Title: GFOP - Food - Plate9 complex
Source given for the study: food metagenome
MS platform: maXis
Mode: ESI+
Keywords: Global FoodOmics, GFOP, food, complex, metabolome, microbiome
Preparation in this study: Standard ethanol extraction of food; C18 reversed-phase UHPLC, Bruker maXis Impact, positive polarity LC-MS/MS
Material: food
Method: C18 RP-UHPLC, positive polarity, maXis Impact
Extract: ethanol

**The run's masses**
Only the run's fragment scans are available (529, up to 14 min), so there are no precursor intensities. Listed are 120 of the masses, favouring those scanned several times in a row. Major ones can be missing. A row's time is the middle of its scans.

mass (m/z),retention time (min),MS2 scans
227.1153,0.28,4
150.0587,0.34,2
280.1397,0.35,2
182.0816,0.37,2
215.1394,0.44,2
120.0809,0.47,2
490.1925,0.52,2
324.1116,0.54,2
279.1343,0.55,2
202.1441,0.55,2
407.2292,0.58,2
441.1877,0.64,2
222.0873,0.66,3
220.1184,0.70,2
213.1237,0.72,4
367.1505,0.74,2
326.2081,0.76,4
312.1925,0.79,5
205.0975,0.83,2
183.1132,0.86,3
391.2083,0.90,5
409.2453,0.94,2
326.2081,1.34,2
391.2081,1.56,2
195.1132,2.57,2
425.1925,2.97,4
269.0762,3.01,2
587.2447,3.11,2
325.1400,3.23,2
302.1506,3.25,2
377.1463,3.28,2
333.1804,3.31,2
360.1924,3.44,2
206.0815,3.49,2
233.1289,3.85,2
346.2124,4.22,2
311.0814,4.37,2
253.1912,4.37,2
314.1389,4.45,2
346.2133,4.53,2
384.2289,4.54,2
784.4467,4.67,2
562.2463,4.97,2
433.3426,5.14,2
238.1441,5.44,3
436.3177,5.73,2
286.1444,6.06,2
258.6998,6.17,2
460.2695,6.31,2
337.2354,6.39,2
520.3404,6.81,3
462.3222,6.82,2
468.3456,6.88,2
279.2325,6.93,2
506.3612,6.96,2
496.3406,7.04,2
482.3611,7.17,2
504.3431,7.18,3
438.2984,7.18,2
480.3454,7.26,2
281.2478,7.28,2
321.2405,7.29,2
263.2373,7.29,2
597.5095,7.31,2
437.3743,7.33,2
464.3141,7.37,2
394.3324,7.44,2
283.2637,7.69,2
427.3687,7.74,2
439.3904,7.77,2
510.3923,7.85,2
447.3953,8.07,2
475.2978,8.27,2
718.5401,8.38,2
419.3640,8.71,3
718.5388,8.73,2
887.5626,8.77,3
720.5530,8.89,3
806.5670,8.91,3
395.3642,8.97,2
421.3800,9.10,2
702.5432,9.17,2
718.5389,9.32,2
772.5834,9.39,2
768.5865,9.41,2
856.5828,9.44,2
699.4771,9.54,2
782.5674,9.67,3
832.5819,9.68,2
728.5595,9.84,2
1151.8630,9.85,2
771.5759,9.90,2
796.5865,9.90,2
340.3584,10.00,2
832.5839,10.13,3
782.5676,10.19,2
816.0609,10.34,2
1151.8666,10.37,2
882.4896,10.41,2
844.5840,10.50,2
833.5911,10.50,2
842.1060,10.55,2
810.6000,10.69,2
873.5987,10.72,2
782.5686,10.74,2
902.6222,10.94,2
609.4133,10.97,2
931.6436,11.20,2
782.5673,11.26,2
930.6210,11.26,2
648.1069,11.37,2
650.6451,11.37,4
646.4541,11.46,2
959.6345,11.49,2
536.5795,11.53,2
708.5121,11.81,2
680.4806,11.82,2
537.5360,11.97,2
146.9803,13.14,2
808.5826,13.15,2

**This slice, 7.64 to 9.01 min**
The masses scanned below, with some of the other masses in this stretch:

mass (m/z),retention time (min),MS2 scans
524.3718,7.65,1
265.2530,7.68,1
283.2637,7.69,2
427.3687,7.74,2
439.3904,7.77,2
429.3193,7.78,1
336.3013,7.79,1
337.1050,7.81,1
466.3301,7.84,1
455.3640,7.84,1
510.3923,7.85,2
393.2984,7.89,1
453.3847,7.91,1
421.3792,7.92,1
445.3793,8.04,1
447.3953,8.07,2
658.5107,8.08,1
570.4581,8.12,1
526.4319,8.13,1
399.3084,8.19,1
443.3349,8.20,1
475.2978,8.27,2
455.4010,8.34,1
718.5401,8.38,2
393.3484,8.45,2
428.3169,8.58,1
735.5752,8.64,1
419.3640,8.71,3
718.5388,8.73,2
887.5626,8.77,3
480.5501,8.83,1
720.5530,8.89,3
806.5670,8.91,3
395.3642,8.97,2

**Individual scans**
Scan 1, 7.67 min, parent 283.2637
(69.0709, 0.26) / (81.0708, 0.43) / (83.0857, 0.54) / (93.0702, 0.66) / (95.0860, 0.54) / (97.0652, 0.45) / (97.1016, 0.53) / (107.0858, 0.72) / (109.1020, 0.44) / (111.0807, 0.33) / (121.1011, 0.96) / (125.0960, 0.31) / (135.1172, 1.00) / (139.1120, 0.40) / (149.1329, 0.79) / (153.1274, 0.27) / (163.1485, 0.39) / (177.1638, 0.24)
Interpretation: Ion formula C18H35O2+; adduct and structure open. (p = 1.00). Class: Fatty Acyls.
Peak formulas, by exact mass:
153.1274: C10H17O+
149.1329: C11H17+
139.1120: C9H15O+
135.1172: C10H15+
125.0960: C8H13O+
121.1011: C9H13+
111.0807: C7H11O+
109.1020: C8H13+
107.0858: C8H11+
97.1016: C7H13+
97.0652: C6H9O+
95.0860: C7H11+
93.0702: C7H9+
83.0857: C6H11+
81.0708: C6H9+
69.0709: C5H9+

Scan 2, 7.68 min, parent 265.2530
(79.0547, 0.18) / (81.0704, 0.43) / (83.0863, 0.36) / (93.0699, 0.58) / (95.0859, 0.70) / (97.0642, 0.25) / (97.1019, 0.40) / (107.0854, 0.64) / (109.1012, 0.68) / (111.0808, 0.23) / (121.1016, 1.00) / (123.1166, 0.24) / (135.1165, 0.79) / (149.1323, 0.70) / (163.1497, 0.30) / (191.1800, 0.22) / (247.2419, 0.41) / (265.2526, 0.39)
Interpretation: Ion formula C18H33O+; adduct and structure open. (p = 1.00).
Peak formulas, by exact mass:
265.2526: precursor
247.2419: C18H31+
191.1800: C14H23+
149.1323: C11H17+
135.1165: C10H15+
123.1166: C9H15+
121.1016: C9H13+
111.0808: C7H11O+
109.1012: C8H13+
107.0854: C8H11+
97.1019: C7H13+
97.0642: C6H9O+
95.0859: C7H11+
93.0699: C7H9+
83.0863: C6H11+
81.0704: C6H9+
79.0547: C6H7+

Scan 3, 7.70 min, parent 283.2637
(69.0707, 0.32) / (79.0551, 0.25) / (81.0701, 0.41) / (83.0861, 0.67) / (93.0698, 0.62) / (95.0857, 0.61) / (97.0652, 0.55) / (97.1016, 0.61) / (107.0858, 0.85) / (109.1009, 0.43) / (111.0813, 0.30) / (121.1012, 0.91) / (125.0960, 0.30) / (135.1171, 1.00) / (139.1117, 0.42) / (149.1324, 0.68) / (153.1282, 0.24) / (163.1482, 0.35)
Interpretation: Ion formula C18H35O2+; adduct and structure open. (p = 1.00). Class: Fatty Acyls.
Peak formulas, by exact mass:
153.1282: C10H17O+
149.1324: C11H17+
139.1117: C9H15O+
135.1171: C10H15+
125.0960: C8H13O+
121.1012: C9H13+
111.0813: C7H11O+
109.1009: C8H13+
107.0858: C8H11+
97.1016: C7H13+
97.0652: C6H9O+
95.0857: C7H11+
93.0698: C7H9+
83.0861: C6H11+
81.0701: C6H9+
79.0551: C6H7+
69.0707: C5H9+

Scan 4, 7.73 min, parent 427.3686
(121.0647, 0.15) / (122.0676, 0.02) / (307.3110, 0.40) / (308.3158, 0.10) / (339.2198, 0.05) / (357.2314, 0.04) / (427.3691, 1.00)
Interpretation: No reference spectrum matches. Tentative formulas, best first: C28H47N2O+ 0.70. Top candidate: [M+H]+ of C28H46N2O. Assuming C28H47N2O+: assigned product ions: 307.3110 C20H39N2+, 121.0647 C8H9O+.

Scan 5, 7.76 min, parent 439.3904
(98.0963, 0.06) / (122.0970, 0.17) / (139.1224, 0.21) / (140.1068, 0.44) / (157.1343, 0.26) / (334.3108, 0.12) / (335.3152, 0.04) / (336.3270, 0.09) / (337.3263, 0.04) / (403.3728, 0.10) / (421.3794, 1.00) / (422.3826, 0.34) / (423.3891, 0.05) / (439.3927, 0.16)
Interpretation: Ion C26H51N2O3+, likely [M+H]+ of C26H50N2O3; structure open. (p = 0.78).
Peak formulas, by exact mass:
439.3927: precursor
421.3794: C26H49N2O2+
336.3270: C22H42NO+
334.3108: C22H40NO+
157.1343: C8H17N2O+
140.1068: C8H14NO+
139.1224: C8H15N2+
122.0970: C8H12N+
98.0963: C6H12N+

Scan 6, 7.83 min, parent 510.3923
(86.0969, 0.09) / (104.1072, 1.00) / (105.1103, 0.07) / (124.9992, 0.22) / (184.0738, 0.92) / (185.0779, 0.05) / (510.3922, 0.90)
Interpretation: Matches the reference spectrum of LPC O-18:0: C26H56NO6P, ion [M+H]+. Branching and the place of the chain on the backbone are not determined. Belongs to ether lysophosphatidylcholine.
Peak formulas, by exact mass:
510.3922: precursor
184.0738: C5H15NO4P+
124.9992: C2H6O4P+
104.1072: C5H14NO+
86.0969: C5H12N+

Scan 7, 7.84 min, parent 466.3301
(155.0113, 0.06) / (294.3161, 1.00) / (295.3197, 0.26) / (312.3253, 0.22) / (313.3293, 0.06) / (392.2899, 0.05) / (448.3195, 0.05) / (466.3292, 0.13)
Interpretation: Ion C23H49NO6P+, likely [M+H]+ of C23H48NO6P; structure open. (p = 0.98). Class: Glycerophospholipids.
Ranked candidates for C23H48NO6P [M+H]+:
CCCCCCCCC=CCCCCCCCCNCCOP(=O)(O)OCC(O)CO (in silico), p=9%
something else, p=91%
Peak formulas, by exact mass:
466.3292: precursor
448.3195: C23H47NO5P+
312.3253: C20H42NO+
294.3161: C20H40N+
155.0113: C3H8O5P+

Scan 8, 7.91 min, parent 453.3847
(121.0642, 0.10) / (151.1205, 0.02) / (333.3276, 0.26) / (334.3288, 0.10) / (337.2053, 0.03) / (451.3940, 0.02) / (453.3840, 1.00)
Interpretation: Ion formula probably C30H49N2O+. (p = 0.52).
Peak formulas, by exact mass:
453.3840: precursor
333.3276: C22H41N2+
121.0642: C8H9O+

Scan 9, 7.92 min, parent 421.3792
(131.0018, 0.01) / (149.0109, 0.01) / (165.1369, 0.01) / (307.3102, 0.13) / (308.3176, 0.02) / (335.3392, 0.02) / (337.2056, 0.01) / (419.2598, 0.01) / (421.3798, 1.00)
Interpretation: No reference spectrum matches. Tentative formulas, best first: C26H49N2O2+ 0.39.

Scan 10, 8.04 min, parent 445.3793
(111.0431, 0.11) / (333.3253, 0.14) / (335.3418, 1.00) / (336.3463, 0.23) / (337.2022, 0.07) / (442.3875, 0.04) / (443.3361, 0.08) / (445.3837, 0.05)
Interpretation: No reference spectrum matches. Tentative formulas, best first: C28H49N2O2+ 0.26.

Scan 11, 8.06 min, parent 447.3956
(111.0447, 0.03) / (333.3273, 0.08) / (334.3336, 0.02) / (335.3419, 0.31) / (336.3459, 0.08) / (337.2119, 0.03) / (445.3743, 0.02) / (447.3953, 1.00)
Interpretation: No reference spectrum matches. Tentative formulas, best first: C28H51N2O2+ 0.70. Top candidate: [M+H]+ of C28H50N2O2. Assuming C28H51N2O2+: assigned product ions: 335.3419 C22H43N2+, 333.3273 C22H41N2+, 111.0447 C6H7O2+.

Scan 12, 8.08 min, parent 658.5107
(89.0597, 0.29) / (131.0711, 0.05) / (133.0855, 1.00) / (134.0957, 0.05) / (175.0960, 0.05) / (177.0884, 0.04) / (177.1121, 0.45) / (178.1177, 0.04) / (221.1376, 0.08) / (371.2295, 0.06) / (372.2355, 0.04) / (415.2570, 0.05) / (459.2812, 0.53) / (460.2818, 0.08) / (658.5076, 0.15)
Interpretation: Ion C33H72NO11+, likely [M+NH4]+ of C33H68O11; structure open. (p = 0.91). Class: Organooxygen compounds.
Ranked candidates for C33H68O11 [M+NH4]+:
CCCCCCCCCCCC(C)OCCOCCOCCOCCOCCOCCOCCOCCOCCOCCO, p=13%
C13-Alcohol-10-ethoxylate, CCCCCCCCCCCCCOCCOCCOCCOCCOCCOCCOCCOCCOCCOCCO, p=11%
something else, p=76%
Peak formulas, by exact mass:
658.5076: precursor
459.2812: C20H43O11+
371.2295: C16H35O9+
177.1121: C8H17O4+
175.0960: C8H15O4+
133.0855: C6H13O3+
131.0711: C6H11O3+
89.0597: C4H9O2+

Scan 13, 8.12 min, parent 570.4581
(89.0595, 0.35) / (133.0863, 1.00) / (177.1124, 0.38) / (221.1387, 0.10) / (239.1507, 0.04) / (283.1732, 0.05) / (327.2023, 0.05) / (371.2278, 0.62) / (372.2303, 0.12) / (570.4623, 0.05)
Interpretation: Ion C29H64NO9+, likely [M+NH4]+ of C29H60O9; structure open. (p = 0.94). Class: Organooxygen compounds.
Ranked candidates for C29H60O9 [M+NH4]+:
CCCCCCCCCCCC(C)OCCOCCOCCOCCOCCOCCOCCOCCO, p=26%
CCCCCCCCCCCCCOCCOCCOCCOCCOCCOCCOCCOCCO, p=14%
CCCCCCCCCCC(CC)OCCOCCOCCOCCOCCOCCOCCOCCO (in silico), p=4%
CCCCCCC(CCCCCC)OCCOCCOCCOCCOCCOCCOCCOCCO (in silico), p=3%
something else, p=53%
Peak formulas, by exact mass:
570.4623: precursor
371.2278: C16H35O9+
327.2023: C14H31O8+
221.1387: C10H21O5+
177.1124: C8H17O4+
133.0863: C6H13O3+
89.0595: C4H9O2+

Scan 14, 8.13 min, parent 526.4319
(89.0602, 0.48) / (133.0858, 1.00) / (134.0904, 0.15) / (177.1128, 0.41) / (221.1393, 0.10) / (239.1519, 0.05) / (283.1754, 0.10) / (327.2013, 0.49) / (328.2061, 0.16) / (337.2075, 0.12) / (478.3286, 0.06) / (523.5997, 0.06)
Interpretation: Ion C27H60NO8+, likely [M+NH4]+ of C27H56O8; structure open. (p = 0.96). Class: Organooxygen compounds.
Ranked candidates for C27H56O8 [M+NH4]+:
CCCCCCCCCCCCCOCCOCCOCCOCCOCCOCCOCCO, p=19%
CCCCCCCCCCCC(C)OCCOCCOCCOCCOCCOCCOCCO (in silico), p=10%
something else, p=71%
Peak formulas, by exact mass:
327.2013: C14H31O8+
283.1754: C12H27O7+

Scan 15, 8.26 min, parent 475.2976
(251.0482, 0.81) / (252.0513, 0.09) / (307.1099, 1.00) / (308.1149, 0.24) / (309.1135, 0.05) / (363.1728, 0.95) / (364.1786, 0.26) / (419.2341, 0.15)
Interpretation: Ion C28H44O4P+, likely [M+H]+ of C28H43O4P; structure open. (p = 0.90). Class: Organic phosphoric acids and derivatives.
Peak formulas, by exact mass:
419.2341: C24H36O4P+
363.1728: C20H28O4P+
307.1099: C16H20O4P+

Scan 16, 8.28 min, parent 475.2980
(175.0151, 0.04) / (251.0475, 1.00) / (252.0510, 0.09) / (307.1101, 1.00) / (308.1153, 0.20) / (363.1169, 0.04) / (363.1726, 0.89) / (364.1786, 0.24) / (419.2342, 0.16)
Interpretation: Ion C28H44O4P+, likely [M+H]+ of C28H43O4P; structure open. (p = 0.90). Class: Organic phosphoric acids and derivatives.
Peak formulas, by exact mass:
419.2342: C24H36O4P+
363.1726: C20H28O4P+
307.1101: C16H20O4P+
251.0475: C12H12O4P+
175.0151: C6H8O4P+

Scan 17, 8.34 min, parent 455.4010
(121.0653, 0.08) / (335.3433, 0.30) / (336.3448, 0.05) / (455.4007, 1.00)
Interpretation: Ion formula probably C30H51N2O+. (p = 0.65).
Peak formulas, by exact mass:
455.4007: precursor
335.3433: C22H43N2+
121.0653: C8H9O+

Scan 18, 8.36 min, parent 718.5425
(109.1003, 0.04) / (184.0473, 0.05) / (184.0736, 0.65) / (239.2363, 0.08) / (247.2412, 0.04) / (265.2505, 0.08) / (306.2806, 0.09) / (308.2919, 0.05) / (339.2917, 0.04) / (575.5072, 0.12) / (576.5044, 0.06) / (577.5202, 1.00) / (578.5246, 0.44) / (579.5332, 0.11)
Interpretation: Ion formula C39H77NO8P+; adduct and structure open. (p = 1.00). Class: Glycerophospholipids.
Peak formulas, by exact mass:
579.5332: C37H71O4+
577.5202: C37H69O4+
306.2806: C20H36NO+
239.2363: C16H31O+
184.0736: C5H15NO4P+
109.1003: C8H13+

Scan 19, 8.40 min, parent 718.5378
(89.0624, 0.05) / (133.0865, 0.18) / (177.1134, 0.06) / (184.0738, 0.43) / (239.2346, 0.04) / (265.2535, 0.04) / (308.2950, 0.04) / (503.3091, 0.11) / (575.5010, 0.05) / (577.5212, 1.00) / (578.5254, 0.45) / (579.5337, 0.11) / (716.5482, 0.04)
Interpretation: Ion formula C39H77NO8P+; adduct and structure open. (p = 1.00). Class: Glycerophospholipids.
Peak formulas, by exact mass:
579.5337: C37H71O4+
577.5212: C37H69O4+
308.2950: C20H38NO+
265.2535: C18H33O+
184.0738: C5H15NO4P+

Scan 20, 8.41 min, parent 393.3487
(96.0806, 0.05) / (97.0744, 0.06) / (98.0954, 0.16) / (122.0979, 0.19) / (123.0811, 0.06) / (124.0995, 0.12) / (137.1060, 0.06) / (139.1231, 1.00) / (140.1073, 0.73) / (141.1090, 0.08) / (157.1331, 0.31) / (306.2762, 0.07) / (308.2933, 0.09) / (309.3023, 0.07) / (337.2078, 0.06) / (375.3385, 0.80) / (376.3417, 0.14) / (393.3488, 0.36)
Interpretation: Ion formula C24H45N2O2+; adduct and structure open. (p = 0.93).
Peak formulas, by exact mass:
393.3488: precursor
375.3385: C24H43N2O+
157.1331: C8H17N2O+
140.1073: C8H14NO+
139.1231: C8H15N2+
123.0811: C8H11O+
96.0806: C6H10N+

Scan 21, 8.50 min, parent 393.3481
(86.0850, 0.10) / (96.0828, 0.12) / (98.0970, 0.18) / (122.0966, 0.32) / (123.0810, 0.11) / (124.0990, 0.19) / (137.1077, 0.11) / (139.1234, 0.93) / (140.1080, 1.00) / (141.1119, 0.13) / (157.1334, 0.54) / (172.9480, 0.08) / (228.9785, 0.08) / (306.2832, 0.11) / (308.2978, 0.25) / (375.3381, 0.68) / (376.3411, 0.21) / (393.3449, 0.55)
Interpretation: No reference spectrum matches. No formula scored well. Neutral losses: H2O to 375.3381. Fragments with one fitting formula: 157.1334 C8H17N2O+, 139.1234 C8H15N2+, 137.1077 C8H13N2+, 123.0810 C8H11O+, 122.0966 C8H12N+, 98.0970 C6H12N+.

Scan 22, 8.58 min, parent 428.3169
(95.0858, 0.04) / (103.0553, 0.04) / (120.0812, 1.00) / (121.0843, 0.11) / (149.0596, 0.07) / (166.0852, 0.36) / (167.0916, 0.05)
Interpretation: A weak lead: FA 18:2 amide of phenylalanine, C27H41NO3, [M+H]+. (p = 0.67).
Peak formulas, by exact mass:
149.0596: C9H9O2+
120.0812: C8H10N+
103.0553: C8H7+
95.0858: C7H11+

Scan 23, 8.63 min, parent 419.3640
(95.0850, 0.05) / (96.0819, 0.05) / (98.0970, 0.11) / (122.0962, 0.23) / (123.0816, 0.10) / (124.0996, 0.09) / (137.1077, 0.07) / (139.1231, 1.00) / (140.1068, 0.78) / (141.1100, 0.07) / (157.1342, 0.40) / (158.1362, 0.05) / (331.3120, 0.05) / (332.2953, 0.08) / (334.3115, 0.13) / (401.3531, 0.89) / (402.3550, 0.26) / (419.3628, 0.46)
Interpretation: Ion formula probably C26H47N2O2+. (p = 0.90).
Peak formulas, by exact mass:
419.3628: precursor
401.3531: C26H45N2O+
334.3115: C22H40NO+
332.2953: C22H38NO+
331.3120: C22H39N2+
157.1342: C8H17N2O+
140.1068: C8H14NO+
139.1231: C8H15N2+
137.1077: C8H13N2+
122.0962: C8H12N+
98.0970: C6H12N+
96.0819: C6H10N+
95.0850: C7H11+

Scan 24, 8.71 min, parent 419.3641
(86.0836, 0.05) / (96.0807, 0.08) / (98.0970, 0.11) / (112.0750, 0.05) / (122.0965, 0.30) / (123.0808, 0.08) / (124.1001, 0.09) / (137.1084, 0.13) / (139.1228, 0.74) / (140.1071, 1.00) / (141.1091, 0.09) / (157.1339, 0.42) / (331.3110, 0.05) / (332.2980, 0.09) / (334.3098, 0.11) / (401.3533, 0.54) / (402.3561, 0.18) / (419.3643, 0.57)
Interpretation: Ion formula probably C26H47N2O2+. (p = 0.90).
Peak formulas, by exact mass:
419.3643: precursor
401.3533: C26H45N2O+
334.3098: C22H40NO+
331.3110: C22H39N2+
157.1339: C8H17N2O+
140.1071: C8H14NO+
139.1228: C8H15N2+
137.1084: C8H13N2+
123.0808: C8H11O+
122.0965: C8H12N+
112.0750: C6H10NO+
98.0970: C6H12N+
96.0807: C6H10N+

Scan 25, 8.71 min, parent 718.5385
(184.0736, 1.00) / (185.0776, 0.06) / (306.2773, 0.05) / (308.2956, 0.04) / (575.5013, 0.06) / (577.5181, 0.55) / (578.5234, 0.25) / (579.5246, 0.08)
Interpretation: Ion formula C39H77NO8P+; adduct and structure open. (p = 1.00). Class: Glycerophospholipids.
Peak formulas, by exact mass:
577.5181: C37H69O4+
308.2956: C20H38NO+
184.0736: C5H15NO4P+

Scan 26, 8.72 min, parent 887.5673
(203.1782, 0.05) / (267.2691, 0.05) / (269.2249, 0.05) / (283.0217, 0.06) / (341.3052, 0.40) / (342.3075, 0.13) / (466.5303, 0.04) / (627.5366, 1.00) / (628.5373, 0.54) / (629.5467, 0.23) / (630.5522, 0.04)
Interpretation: Ion C47H84O13P+, likely [M+H]+ of C47H83O13P; structure open. (p = 0.98). Class: Glycerophospholipids.
Peak formulas, by exact mass:
627.5366: C41H71O4+
341.3052: C21H41O3+
283.0217: C8H12O9P+
267.2691: C18H35O+

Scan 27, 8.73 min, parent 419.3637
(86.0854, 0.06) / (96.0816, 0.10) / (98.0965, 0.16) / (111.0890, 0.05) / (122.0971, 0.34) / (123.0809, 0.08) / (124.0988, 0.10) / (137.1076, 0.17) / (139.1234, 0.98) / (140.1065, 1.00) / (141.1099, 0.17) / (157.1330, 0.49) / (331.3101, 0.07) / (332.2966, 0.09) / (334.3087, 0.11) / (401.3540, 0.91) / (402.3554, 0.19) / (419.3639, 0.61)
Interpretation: Ion formula probably C26H47N2O2+. (p = 0.90).
Peak formulas, by exact mass:
419.3639: precursor
401.3540: C26H45N2O+
332.2966: C22H38NO+
331.3101: C22H39N2+
157.1330: C8H17N2O+
140.1065: C8H14NO+
139.1234: C8H15N2+
137.1076: C8H13N2+
123.0809: C8H11O+
122.0971: C8H12N+
98.0965: C6H12N+
96.0816: C6H10N+

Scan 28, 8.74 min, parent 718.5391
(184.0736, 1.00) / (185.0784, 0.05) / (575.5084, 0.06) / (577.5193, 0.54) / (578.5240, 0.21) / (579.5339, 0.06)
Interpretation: Ion formula C39H77NO8P+; adduct and structure open. (p = 1.00). Class: Glycerophospholipids.
Peak formulas, by exact mass:
579.5339: C37H71O4+
577.5193: C37H69O4+
184.0736: C5H15NO4P+

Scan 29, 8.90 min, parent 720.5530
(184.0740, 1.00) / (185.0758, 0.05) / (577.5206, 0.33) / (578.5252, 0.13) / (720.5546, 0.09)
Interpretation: Fragments are those of a phosphatidylcholine. Mass fits PC 31:0, C39H78NO8P, as [M+H]+.
Peak formulas, by exact mass:
720.5546: precursor
577.5206: C37H69O4+
184.0740: C5H15NO4P+

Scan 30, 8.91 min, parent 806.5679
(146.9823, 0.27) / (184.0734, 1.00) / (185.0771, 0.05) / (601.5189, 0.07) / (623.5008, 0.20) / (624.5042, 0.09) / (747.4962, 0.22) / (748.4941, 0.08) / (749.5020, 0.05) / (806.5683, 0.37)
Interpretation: Ion C46H81NO8P+, likely [M+H]+ of C46H80NO8P; structure open. (p = 0.95). Class: Glycerophospholipids.
Peak formulas, by exact mass:
806.5683: precursor
748.4941: C42H71NO8P+
747.4962: C43H72O8P+
623.5008: C34H72O7P+
601.5189: C39H69O4+
184.0734: C5H15NO4P+

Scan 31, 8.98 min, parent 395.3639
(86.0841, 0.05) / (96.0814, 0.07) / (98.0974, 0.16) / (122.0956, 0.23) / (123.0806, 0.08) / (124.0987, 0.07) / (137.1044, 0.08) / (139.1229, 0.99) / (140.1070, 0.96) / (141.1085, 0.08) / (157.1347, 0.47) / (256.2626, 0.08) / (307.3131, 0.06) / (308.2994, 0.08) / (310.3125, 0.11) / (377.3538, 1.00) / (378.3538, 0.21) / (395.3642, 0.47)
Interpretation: Ion formula probably C24H47N2O2+. (p = 0.86).
Peak formulas, by exact mass:
395.3642: precursor
377.3538: C24H45N2O+
157.1347: C8H17N2O+
140.1070: C8H14NO+
139.1229: C8H15N2+
123.0806: C8H11O+
98.0974: C6H12N+
96.0814: C6H10N+

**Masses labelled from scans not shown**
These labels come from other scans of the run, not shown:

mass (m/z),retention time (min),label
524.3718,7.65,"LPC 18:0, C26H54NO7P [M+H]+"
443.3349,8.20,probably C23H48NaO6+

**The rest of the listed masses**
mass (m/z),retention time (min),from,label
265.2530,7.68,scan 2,C18H33O+
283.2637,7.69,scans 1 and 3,C18H35O2+
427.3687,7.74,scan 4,no label
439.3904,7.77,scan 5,probably C26H50N2O3 [M+H]+
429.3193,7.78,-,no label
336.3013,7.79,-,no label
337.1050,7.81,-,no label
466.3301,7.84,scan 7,probably C23H48NO6P [M+H]+
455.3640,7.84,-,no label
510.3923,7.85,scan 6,"putatively LPC O-18:0, C26H56NO6P [M+H]+"
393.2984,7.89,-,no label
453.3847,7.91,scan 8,tentatively C30H49N2O+
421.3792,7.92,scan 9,no label
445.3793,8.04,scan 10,no label
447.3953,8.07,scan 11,no label
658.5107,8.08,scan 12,probably C33H68O11 [M+NH4]+
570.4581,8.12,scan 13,probably C29H60O9 [M+NH4]+
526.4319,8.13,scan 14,probably C27H56O8 [M+NH4]+
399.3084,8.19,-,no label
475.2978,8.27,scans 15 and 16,probably C28H43O4P [M+H]+
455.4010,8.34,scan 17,tentatively C30H51N2O+
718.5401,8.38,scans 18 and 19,C39H77NO8P+
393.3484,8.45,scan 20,C24H45N2O2+
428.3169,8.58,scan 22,"tentatively FA 18:2 amide of phenylalanine, C27H41NO3 [M+H]+"
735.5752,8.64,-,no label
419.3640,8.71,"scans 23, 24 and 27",tentatively C26H47N2O2+
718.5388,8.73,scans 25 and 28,C39H77NO8P+
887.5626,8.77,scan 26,probably C47H83O13P [M+H]+
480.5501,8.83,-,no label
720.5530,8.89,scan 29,"PC 31:0, C39H78NO8P [M+H]+"
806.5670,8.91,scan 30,probably C46H80NO8P [M+H]+
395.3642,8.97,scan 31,tentatively C24H47N2O2+